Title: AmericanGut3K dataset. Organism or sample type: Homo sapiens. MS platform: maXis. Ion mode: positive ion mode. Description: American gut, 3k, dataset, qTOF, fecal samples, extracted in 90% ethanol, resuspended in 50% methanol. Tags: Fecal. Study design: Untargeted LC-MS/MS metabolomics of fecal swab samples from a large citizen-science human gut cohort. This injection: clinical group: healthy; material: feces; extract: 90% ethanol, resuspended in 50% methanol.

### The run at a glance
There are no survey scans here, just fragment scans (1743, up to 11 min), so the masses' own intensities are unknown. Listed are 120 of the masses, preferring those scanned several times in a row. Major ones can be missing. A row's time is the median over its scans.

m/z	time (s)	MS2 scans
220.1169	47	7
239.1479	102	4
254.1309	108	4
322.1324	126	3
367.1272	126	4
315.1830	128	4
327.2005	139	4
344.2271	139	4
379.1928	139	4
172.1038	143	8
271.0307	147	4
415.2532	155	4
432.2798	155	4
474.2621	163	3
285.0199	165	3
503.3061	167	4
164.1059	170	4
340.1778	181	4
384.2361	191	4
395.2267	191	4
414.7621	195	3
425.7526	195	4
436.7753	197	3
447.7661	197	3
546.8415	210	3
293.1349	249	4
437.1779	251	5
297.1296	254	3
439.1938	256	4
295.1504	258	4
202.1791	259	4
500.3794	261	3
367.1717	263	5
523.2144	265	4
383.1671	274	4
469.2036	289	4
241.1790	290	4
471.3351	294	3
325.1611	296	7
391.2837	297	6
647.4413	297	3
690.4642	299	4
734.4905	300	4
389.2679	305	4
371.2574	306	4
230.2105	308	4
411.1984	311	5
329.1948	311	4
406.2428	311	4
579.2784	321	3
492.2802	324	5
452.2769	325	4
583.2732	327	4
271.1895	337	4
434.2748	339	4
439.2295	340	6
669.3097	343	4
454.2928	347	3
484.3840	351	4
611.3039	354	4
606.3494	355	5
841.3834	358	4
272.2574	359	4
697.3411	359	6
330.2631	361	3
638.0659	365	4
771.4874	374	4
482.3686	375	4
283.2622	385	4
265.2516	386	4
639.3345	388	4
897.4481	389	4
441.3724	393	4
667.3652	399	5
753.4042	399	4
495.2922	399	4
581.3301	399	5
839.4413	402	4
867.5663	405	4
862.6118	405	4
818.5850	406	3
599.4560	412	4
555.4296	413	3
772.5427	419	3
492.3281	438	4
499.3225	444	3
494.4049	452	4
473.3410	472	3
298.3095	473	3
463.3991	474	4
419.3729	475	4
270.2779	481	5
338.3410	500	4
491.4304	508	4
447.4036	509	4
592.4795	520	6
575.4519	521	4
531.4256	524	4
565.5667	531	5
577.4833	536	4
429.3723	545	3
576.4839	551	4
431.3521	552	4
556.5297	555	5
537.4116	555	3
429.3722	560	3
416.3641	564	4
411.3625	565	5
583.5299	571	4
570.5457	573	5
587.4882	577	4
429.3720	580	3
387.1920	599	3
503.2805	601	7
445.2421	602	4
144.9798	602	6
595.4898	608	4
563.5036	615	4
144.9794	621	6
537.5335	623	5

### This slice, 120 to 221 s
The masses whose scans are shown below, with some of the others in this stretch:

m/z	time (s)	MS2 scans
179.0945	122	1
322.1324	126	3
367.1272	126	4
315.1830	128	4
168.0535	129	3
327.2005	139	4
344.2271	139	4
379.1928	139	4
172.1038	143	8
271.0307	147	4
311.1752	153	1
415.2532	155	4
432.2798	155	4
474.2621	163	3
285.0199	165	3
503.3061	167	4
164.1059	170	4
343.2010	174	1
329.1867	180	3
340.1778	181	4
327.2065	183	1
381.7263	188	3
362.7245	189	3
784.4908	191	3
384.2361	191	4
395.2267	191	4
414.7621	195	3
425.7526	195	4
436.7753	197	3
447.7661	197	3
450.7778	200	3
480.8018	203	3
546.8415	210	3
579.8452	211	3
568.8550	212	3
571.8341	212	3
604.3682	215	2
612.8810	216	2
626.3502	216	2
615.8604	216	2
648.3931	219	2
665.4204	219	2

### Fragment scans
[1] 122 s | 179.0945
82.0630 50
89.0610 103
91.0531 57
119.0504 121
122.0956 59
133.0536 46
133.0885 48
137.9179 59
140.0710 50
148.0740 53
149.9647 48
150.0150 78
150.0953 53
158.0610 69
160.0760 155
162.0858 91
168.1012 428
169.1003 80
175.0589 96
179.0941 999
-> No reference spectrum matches. Formula: undetermined. Neutral losses: CH2O2 to 133.0885, C2H6O to 133.0536. Low-mass fragments fit 140.0710 C7H10NO2+, 122.0956 C8H12N+.

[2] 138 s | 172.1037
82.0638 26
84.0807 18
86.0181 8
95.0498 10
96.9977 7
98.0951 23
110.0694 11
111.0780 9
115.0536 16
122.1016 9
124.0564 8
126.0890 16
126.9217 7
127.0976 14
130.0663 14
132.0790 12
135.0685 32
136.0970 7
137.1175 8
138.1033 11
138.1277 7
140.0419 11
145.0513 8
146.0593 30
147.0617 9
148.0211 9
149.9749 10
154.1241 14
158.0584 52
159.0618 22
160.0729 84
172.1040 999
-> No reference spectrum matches. Formula: undetermined.

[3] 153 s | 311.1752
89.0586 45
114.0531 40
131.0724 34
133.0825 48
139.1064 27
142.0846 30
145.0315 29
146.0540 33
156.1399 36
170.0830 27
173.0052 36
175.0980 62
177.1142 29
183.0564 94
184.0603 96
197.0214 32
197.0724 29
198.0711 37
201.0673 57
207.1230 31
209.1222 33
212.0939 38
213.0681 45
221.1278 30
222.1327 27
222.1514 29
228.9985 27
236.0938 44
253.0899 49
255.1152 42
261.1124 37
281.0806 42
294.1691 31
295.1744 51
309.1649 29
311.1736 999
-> Ion formula probably C19H23N2O2+.

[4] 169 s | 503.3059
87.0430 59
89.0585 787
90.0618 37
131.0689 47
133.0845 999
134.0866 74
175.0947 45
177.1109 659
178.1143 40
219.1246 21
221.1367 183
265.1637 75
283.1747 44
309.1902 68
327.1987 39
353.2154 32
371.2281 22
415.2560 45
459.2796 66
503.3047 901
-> Neutral formula C22H46O12 ([M+H]+); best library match undecaethylene glycol, SMILES O(CCOCCOCCOCCOCCO)CCOCCOCCOCCOCCOCCO.
Annotated peaks:
87.0430 = C4H7O2+
89.0585 = C4H9O2+
221.1367 = C10H21O5+
265.1637 = C12H25O6+
283.1747 = C12H27O7+
327.1987 = C14H31O8+ (C8H16O4 lost)
503.3047 = C22H47O12+ (precursor)

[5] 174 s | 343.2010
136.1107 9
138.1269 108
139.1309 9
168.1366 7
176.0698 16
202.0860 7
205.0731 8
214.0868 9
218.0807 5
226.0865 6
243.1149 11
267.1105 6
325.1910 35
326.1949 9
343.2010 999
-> Likely formula C20H26N2O3 ([M+H]+, ion C20H27N2O3+).
Candidates for C20H26N2O3 [M+H]+, with the chance of each:
CCC1CN2CCC1CC2C(=O)C1CC(=O)Nc2ccc(OC)cc21: 35%
other: 65%
Annotated peaks:
138.1269 = C9H16N+
176.0698 = C10H10NO2+ (C10H17NO lost)
202.0860 = C12H12NO2+ (C8H15NO lost)
214.0868 = C13H12NO2+ (C7H15NO lost)
218.0807 = C12H12NO3+ (C8H15N lost)
226.0865 = C14H12NO2+ (C6H15NO lost)
243.1149 = C19H15+
325.1910 = C20H25N2O2+ (H2O lost)
343.2010 = C20H27N2O3+ (precursor)

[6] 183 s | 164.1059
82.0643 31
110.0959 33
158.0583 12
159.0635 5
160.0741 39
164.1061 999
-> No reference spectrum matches. Formula: undetermined. Low-mass fragments fit 110.0959 C7H12N+, 82.0643 C5H8N+.

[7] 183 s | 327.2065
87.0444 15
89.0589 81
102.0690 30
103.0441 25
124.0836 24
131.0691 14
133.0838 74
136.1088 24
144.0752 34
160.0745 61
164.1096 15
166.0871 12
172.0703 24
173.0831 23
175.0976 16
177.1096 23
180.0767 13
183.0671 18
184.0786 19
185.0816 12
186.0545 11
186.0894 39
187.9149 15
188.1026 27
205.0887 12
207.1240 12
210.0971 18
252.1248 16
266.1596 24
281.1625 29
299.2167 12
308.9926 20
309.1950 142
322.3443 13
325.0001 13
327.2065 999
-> Likely formula C20H26N2O2 ([M+H]+, ion C20H27N2O2+).

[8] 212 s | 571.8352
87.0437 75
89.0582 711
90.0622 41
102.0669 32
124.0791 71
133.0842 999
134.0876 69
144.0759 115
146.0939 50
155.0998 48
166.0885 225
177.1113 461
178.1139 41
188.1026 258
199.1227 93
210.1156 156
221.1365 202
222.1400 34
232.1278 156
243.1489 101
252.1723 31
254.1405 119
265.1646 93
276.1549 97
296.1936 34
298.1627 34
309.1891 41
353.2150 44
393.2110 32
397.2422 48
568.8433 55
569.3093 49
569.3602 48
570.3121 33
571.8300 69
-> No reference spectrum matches. Formula: undetermined. Low-mass fragments fit 144.0759 C5H10N3O2+, 87.0437 C4H7O2+.

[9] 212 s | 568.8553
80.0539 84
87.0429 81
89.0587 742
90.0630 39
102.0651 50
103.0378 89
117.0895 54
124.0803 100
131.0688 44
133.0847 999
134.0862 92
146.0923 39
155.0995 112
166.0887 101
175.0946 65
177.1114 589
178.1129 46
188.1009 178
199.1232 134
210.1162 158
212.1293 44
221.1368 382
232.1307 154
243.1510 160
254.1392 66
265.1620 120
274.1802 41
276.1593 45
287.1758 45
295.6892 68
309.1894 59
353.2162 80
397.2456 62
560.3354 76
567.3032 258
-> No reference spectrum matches. Formula: undetermined. Low-mass fragments fit 103.0378 C4H7O3+, 102.0651 C3H8N3O+, 89.0587 C4H9O2+, 87.0429 C4H7O2+.

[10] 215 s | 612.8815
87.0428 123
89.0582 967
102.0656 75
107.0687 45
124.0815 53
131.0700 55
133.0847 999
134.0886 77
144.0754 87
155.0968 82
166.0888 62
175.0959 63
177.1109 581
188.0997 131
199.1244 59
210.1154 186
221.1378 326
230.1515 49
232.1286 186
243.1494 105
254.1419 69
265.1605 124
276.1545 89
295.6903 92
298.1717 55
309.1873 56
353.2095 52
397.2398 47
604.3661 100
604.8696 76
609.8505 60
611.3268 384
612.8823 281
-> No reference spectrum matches. Formula: undetermined. Low-mass fragments fit 144.0754 C5H10N3O2+, 102.0656 C3H8N3O+.

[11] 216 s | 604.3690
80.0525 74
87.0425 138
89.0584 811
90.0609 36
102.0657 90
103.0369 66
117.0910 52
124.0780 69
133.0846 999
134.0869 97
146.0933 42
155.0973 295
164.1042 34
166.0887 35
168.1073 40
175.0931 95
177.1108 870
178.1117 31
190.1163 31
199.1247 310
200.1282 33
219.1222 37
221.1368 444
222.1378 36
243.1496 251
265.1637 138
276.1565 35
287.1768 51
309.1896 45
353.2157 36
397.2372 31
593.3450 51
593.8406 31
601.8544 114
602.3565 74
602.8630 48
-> Ion formula probably C30H54NO11+. This scan alone may not settle the call.
Annotated peaks:
117.0910 = C6H13O2+
133.0846 = C6H13O3+
221.1368 = C10H21O5+
265.1637 = C12H25O6+
309.1896 = C14H29O7+

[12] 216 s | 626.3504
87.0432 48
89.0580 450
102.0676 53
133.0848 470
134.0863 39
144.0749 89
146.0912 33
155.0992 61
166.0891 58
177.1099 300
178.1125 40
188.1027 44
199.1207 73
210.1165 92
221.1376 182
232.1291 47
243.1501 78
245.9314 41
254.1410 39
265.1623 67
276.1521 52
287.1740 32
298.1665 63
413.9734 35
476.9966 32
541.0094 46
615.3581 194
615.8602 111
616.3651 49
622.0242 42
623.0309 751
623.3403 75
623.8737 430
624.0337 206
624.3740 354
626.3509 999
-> Ion formula probably C30H53NNaO11+. This ion alone may not settle the call. Much of the strong signal is not assigned to this ion.

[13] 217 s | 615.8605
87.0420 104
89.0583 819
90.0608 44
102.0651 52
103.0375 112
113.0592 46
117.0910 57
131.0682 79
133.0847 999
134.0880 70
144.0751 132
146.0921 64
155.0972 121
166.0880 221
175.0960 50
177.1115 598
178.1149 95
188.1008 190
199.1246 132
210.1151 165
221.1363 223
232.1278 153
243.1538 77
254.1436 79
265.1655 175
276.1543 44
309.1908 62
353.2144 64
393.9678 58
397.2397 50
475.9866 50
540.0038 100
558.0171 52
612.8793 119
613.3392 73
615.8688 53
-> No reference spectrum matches. Formula: undetermined. Low-mass fragments fit 117.0910 C6H13O2+, 102.0651 C3H8N3O+.

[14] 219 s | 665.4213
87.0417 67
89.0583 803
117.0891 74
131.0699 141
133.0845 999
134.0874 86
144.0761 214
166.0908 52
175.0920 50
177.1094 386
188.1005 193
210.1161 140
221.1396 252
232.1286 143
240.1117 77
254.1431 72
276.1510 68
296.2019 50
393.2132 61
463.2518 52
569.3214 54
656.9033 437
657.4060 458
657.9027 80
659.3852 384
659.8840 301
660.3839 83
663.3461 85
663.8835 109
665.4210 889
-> Ion formula probably C32H66KO11+. This scan alone may not settle the call.

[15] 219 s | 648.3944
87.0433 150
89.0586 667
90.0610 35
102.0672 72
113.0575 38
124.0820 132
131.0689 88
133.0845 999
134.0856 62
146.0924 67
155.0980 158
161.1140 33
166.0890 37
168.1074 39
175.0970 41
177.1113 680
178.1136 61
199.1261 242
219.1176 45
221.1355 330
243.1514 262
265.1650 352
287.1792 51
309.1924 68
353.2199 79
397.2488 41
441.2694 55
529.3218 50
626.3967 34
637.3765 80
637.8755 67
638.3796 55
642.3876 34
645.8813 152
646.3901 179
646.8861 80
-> Ion formula probably C32H58NO12+. This scan alone may not settle the call.

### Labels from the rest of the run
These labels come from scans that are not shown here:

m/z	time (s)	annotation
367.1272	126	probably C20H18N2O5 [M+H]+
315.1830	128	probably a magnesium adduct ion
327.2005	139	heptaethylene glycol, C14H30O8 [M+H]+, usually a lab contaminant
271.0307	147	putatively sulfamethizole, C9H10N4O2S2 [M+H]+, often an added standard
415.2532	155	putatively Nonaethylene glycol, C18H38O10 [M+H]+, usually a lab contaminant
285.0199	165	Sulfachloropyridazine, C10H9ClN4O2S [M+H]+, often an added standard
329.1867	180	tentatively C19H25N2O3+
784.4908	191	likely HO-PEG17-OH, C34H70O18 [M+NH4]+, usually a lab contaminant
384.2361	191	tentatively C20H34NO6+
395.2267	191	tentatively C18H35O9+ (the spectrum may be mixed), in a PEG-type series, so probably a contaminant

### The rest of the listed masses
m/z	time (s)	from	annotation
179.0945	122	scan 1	unassigned
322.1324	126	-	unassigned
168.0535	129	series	likely an ethoxylated polymer, in a series with steps of C2H4O
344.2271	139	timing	probably [M+NH4]+ of the molecule that gives 327.2005 (heptaethylene glycol), usually a lab contaminant
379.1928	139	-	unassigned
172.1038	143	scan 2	unassigned
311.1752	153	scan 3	tentatively C19H23N2O2+
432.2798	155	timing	probably [M+NH4]+ of the molecule that gives 415.2532 (putatively Nonaethylene glycol), usually a lab contaminant
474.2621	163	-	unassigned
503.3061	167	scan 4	putatively undecaethylene glycol, C22H46O12 [M+H]+, usually a lab contaminant
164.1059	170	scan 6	unassigned
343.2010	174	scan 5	probably C20H26N2O3 [M+H]+
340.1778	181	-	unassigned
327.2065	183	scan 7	probably C20H26N2O2 [M+H]+
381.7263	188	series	likely an ethoxylated polymer, in a series with steps of C2H4O
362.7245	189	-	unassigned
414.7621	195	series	likely an ethoxylated polymer, in a series with steps of C2H4O
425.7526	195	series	likely an ethoxylated polymer, in a series with steps of C2H4O
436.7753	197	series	likely an ethoxylated polymer, in a series with steps of C2H4O
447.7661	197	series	likely an ethoxylated polymer, in a series with steps of C2H4O
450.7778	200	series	likely an ethoxylated polymer, in a series with steps of C2H4O
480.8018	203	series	likely an ethoxylated polymer, in a series with steps of C2H4O
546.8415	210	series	likely an ethoxylated polymer, in a series with steps of C2H4O
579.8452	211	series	likely an ethoxylated polymer, in a series with steps of C2H4O
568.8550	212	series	likely an ethoxylated polymer, in a series with steps of C2H4O
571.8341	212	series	likely an ethoxylated polymer, in a series with steps of C2H4O
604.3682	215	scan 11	tentatively C30H54NO11+, in a PEG-type series, so probably a contaminant
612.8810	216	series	likely an ethoxylated polymer, in a series with steps of C2H4O
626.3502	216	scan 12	tentatively C30H53NNaO11+ (the spectrum may be mixed)
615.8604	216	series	likely an ethoxylated polymer, in a series with steps of C2H4O
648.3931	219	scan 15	tentatively C32H58NO12+, in a PEG-type series, so probably a contaminant
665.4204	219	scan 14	tentatively C32H66KO11+

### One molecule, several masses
- At 139 s, 2 masses probably come from one molecule, heptaethylene glycol (C14H30O8), usually a lab contaminant: 327.2005 [M+H]+ and 344.2271 [M+NH4]+.
- At 155 s, 2 masses probably come from one molecule, putatively Nonaethylene glycol (C18H38O10), usually a lab contaminant: 415.2532 [M+H]+ and 432.2798 [M+NH4]+.